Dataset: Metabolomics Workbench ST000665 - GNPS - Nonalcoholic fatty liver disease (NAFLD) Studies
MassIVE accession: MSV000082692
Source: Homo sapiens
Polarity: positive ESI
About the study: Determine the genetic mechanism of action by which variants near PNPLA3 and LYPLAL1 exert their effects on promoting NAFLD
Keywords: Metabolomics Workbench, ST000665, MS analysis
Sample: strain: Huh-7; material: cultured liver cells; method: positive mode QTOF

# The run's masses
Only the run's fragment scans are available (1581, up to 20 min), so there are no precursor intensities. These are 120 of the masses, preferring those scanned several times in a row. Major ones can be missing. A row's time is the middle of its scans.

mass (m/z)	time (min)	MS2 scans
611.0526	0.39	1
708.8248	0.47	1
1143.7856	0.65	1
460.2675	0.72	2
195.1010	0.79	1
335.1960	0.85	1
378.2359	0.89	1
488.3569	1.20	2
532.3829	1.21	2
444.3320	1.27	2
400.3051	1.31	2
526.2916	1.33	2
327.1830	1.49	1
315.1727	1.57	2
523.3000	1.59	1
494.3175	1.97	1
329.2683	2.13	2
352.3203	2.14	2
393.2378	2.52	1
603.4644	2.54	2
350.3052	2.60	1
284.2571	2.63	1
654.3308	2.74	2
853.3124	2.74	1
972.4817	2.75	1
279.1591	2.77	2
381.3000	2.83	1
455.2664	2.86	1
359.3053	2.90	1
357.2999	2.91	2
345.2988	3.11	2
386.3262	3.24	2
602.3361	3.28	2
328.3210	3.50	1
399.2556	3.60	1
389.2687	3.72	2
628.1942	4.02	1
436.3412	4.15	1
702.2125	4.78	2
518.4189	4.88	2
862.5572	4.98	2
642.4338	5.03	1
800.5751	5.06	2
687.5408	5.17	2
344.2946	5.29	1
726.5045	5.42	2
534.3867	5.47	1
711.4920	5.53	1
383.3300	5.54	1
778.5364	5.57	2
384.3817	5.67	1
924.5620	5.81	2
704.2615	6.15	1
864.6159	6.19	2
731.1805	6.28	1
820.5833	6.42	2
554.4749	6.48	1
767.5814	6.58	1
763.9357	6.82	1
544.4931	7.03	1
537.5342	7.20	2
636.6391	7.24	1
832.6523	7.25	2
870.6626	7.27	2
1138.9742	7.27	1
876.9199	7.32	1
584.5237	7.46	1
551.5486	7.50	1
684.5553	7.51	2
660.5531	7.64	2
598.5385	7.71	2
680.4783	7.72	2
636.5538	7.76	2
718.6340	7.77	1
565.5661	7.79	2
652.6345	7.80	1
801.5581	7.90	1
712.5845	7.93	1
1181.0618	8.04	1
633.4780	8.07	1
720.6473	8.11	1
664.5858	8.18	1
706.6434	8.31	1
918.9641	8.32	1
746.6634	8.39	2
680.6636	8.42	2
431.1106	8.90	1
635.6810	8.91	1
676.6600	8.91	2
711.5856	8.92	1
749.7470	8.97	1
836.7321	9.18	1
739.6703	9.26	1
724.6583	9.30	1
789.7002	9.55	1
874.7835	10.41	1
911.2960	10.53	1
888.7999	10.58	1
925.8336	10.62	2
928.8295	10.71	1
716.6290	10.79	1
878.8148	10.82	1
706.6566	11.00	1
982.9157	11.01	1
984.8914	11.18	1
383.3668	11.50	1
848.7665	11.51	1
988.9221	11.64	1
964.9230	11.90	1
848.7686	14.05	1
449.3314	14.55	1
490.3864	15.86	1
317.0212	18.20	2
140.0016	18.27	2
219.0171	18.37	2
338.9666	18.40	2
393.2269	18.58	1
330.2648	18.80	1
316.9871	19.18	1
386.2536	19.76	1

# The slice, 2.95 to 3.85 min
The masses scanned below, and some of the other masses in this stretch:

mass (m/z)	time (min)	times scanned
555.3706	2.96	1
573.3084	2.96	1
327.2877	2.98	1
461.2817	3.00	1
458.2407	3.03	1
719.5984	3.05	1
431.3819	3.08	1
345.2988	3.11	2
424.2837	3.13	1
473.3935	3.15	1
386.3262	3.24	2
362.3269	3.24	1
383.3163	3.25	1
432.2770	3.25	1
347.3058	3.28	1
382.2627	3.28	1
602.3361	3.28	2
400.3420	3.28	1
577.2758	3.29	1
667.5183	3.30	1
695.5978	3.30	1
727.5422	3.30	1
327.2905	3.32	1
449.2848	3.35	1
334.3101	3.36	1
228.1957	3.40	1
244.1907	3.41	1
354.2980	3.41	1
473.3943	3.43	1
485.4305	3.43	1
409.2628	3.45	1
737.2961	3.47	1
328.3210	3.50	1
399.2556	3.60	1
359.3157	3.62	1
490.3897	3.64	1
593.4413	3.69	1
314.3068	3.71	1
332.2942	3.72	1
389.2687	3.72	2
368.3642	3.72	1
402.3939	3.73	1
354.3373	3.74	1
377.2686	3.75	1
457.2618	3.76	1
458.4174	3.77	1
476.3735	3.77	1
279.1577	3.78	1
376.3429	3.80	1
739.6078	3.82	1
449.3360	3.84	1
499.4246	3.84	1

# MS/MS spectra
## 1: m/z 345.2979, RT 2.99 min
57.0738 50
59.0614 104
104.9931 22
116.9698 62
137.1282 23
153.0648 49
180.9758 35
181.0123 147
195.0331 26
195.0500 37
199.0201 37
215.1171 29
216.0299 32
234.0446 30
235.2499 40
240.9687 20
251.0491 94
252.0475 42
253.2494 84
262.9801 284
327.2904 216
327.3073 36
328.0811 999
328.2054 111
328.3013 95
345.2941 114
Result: Ion formula probably C20H41O4+. Some main peaks are unassigned, so the spectrum may be mixed.

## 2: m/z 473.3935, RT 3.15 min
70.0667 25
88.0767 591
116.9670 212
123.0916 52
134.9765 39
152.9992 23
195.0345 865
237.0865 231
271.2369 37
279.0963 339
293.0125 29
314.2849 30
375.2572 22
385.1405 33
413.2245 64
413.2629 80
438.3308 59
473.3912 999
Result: Low-mass fragments fit 123.0916 C7H11N2+, 88.0767 C4H10NO+.

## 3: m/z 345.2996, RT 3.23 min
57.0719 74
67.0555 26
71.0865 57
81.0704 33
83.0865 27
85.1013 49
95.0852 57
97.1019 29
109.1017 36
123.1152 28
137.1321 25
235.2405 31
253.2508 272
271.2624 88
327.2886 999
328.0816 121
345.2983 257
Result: The ion is C20H41O4+. Likely class: Glycerolipids.
Assigned peaks: 71.0865 = C5H11+ | 85.1013 = C6H13+ | 95.0852 = C7H11+ | 271.2624 = C17H35O2+ loss of C3H6O2 | 327.2886 = C20H39O3+ loss of H2O | 345.2983 = precursor

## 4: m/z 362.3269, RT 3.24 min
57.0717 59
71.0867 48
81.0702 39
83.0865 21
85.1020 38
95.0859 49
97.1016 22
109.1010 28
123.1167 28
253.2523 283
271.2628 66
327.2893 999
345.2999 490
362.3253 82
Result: The ion is C20H44NO4+. Likely class: Glycerolipids.
Assigned peaks: 95.0859 = C7H11+ | 253.2523 = C17H33O+ | 271.2628 = C17H35O2+ loss of C3H9NO2 | 327.2893 = C20H39O3+ loss of H2O + NH3 | 345.2999 = C20H41O4+ loss of NH3 | 362.3253 = precursor

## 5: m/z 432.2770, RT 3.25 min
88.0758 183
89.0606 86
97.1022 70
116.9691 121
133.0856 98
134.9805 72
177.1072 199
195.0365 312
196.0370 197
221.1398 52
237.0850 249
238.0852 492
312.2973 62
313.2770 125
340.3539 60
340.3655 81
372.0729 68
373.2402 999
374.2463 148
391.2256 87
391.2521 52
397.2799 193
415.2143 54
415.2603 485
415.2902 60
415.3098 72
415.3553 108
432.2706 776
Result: Low-mass fragments fit 97.1022 C7H13+, 89.0606 C4H9O2+, 88.0758 C4H10NO+.

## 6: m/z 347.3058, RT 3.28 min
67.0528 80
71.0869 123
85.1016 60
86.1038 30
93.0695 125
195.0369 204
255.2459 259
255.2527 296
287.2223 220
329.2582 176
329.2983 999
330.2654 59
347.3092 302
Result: Ion formula probably C20H41O4+. The selected precursor is its M+2 isotope peak.

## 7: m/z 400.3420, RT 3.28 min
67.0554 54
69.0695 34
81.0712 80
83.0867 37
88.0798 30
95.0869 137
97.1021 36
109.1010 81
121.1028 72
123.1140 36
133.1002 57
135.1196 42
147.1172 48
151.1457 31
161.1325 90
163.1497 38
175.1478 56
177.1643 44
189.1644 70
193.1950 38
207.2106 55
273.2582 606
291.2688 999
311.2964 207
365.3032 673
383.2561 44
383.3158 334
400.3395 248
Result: The ion is C23H46NO4+.
Assigned peaks: 109.1010 = C8H13+ | 147.1172 = C11H15+ | 161.1325 = C12H17+ | 175.1478 = C13H19+ | 177.1643 = C13H21+ | 189.1644 = C14H21+ | 207.2106 = C15H27+ loss of C8H19NO4 | 273.2582 = C20H33+ | 291.2688 = C20H35O+ | 311.2964 = C20H39O2+ loss of C3H7NO2 | 365.3032 = C23H41O3+ loss of H2O + NH3 | 383.3158 = C23H43O4+ loss of NH3 | 400.3395 = precursor

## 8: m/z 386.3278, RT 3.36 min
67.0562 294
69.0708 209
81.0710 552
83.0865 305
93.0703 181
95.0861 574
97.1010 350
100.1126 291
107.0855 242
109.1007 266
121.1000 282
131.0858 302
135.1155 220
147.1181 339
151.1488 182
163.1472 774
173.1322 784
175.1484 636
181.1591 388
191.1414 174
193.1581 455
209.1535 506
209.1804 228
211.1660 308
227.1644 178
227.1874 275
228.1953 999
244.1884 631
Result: Low-mass fragments fit 173.1322 C13H17+, 151.1488 C11H19+, 131.0858 C10H11+, 109.1007 C8H13+, 107.0855 C8H11+, 100.1126 C6H14N+, 97.1010 C7H13+, 95.0861 C7H11+, 93.0703 C7H9+, 83.0865 C6H11+, 69.0708 C5H9+.

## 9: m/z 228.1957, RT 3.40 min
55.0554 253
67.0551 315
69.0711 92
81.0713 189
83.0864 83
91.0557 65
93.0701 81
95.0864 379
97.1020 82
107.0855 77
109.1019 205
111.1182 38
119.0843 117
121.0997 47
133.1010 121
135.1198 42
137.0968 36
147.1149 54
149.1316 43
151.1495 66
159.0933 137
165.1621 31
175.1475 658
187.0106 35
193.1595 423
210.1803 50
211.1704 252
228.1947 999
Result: The ion is C13H26NO2+. Likely class: Fatty Acyls.
Assigned peaks: 67.0551 = C5H7+ loss of C8H19NO2 | 83.0864 = C6H11+ loss of C7H15NO2 | 93.0701 = C7H9+ | 95.0864 = C7H11+ loss of C6H15NO2 | 97.1020 = C7H13+ loss of C6H13NO2 | 107.0855 = C8H11+ | 109.1019 = C8H13+ loss of C5H13NO2 | 133.1010 = C10H13+ | 149.1316 = C11H17+ | 175.1475 = C13H19+ loss of 2 H2O + NH3 | 193.1595 = C13H21O+ loss of H2O + NH3 | 211.1704 = C13H23O2+ loss of NH3 | 228.1947 = precursor

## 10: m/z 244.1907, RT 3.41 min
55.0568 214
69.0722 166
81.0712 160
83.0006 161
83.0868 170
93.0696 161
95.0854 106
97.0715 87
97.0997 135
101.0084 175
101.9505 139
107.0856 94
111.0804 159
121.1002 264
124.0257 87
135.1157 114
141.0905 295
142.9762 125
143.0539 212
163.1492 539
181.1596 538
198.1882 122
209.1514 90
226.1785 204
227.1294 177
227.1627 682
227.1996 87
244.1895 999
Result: The ion is C13H26NO3+. A better scan would help confirm this.

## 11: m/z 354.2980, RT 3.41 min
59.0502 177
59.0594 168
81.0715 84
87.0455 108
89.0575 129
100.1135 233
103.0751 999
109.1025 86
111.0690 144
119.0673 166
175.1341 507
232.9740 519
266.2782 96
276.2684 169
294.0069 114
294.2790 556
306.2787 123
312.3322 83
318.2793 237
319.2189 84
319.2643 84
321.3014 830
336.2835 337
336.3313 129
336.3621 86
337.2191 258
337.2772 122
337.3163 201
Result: Candidate ion formulas, none certain: C21H40NO3+, score 0.92. If right, neutral C21H39NO3, [M+H]+. If C21H40NO3+: fragment formulas: 319.2643 C21H35O2+, 318.2793 C21H36NO+, 306.2787 C20H36NO+, 294.2790 C19H36NO+, 276.2684 C19H34N+, 175.1341 C9H19O3+, 103.0751 C5H11O2+, 59.0502 C3H7O+. Neutral losses: 2 H2O to 318.2793, C2H4O2 to 294.2790.

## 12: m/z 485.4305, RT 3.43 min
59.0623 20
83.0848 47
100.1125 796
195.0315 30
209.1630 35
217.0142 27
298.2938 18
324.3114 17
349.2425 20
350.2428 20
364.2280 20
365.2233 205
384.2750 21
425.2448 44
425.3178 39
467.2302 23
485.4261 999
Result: Candidate ion formulas, none certain: C28H57N2O4+, score 0.16. Low-mass fragments fit 100.1125 C6H14N+, 83.0848 C6H11+.

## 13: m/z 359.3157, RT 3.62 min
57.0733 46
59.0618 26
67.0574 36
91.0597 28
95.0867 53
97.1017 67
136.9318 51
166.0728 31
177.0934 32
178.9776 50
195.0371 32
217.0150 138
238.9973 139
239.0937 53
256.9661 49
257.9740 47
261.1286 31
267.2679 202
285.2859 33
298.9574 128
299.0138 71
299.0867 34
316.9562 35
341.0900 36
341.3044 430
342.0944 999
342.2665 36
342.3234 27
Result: Ion formula probably C21H43O4+.

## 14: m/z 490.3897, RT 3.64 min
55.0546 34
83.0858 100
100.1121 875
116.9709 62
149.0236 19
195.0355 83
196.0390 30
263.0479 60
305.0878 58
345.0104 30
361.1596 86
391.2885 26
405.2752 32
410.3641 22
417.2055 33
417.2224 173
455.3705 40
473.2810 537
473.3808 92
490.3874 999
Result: Ion formula probably C30H52NO4+. A better scan would help confirm this.
Assigned peaks: 83.0858 = C6H11+ | 100.1121 = C6H14N+ | 490.3874 = precursor

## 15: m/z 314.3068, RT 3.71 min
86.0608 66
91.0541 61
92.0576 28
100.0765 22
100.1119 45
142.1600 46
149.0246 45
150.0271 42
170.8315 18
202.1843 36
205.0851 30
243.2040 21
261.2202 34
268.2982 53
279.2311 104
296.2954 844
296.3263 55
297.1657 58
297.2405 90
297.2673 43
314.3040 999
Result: Low-mass fragments fit 142.1600 C9H20N+, 100.1119 C6H14N+, 91.0541 C7H7+, 86.0608 C4H8NO+.

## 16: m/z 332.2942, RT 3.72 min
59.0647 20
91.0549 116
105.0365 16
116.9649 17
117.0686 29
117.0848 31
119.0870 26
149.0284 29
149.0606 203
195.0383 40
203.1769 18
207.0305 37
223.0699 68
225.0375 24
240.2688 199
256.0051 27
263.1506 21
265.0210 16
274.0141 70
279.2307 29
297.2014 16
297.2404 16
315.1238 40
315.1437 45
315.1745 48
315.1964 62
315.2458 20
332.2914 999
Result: Low-mass fragments fit 91.0549 C7H7+. Often a marker: 91.0549 (benzyl or tropylium); isomers are possible.

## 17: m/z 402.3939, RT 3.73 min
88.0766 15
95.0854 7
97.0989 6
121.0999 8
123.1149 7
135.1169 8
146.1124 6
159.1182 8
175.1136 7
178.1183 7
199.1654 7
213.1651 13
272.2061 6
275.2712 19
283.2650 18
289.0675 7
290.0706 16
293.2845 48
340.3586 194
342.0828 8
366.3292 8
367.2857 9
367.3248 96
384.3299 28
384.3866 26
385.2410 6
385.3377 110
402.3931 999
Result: Ion formula probably C24H52NO3+. A better scan would help confirm this.

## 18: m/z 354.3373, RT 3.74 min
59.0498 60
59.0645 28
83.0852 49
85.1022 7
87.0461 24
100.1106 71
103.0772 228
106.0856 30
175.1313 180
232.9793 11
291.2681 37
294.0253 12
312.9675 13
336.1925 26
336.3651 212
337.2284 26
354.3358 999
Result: Ion formula probably C22H44NO2+. A better scan would help confirm this.

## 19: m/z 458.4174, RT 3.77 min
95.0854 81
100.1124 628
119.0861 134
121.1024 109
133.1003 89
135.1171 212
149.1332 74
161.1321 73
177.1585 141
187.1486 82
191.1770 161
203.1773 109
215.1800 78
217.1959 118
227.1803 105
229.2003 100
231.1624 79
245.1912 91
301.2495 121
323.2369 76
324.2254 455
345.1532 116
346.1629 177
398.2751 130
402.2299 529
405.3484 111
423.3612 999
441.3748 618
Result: Low-mass fragments fit 161.1321 C12H17+, 149.1332 C11H17+, 135.1171 C10H15+, 119.0861 C9H11+, 100.1124 C6H14N+, 95.0854 C7H11+.

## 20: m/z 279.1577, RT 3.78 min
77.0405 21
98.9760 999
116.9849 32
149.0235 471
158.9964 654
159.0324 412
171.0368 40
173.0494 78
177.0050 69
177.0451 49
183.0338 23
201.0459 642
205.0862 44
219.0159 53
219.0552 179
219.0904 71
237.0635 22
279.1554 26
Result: Likely calcium adduct ion: CaC10H27N2O4+.

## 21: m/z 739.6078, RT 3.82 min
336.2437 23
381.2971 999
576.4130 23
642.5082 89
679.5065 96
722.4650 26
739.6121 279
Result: Probably MG 18:0, C21H42O4, as [2M+Na]+. Another ion of the same compound would help confirm this.
Assigned peaks: 381.2971 = C21H42NaO4+ | 739.6121 = precursor

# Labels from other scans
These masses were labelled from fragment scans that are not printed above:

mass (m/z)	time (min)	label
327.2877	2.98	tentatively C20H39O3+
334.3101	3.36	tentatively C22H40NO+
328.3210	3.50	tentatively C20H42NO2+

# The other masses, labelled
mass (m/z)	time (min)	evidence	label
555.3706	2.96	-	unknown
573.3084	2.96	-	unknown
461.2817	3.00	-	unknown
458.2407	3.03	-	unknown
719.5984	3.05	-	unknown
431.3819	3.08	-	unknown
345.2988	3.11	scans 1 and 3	tentatively C20H41O4+ (the spectrum may be mixed)
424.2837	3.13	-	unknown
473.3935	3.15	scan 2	unknown
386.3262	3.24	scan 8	unknown
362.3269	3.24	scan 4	C20H44NO4+
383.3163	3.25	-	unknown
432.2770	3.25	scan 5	unknown
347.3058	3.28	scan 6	perhaps an isotope peak of C20H41O4+
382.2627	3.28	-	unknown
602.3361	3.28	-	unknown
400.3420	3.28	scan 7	C23H46NO4+
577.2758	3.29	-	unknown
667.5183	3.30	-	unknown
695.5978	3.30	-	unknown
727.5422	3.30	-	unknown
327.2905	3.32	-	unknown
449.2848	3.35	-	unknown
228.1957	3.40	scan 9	C13H26NO2+
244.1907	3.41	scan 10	probably C13H26NO3+
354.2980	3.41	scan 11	unknown
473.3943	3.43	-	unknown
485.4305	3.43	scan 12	unknown
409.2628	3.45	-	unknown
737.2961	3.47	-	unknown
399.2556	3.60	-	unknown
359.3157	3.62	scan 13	tentatively C21H43O4+
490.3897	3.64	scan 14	tentatively C30H52NO4+
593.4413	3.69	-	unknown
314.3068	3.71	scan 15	unknown
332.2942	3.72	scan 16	unknown
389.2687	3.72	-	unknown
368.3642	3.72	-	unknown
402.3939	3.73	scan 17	tentatively C24H52NO3+
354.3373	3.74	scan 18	tentatively C22H44NO2+
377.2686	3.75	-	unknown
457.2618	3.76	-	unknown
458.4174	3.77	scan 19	unknown
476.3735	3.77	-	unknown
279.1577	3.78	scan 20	probably a calcium adduct ion
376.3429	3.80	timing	probably [M+NH4]+ of the molecule that gives 739.6078 (likely MG 18:0)
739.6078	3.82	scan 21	likely MG 18:0, C21H42O4 [2M+Na]+
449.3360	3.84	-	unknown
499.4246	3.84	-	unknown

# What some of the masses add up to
- At 3.82 min, 2 masses probably come from one molecule, likely MG 18:0 (C21H42O4): 739.6078 [2M+Na]+ and 376.3429 [M+NH4]+.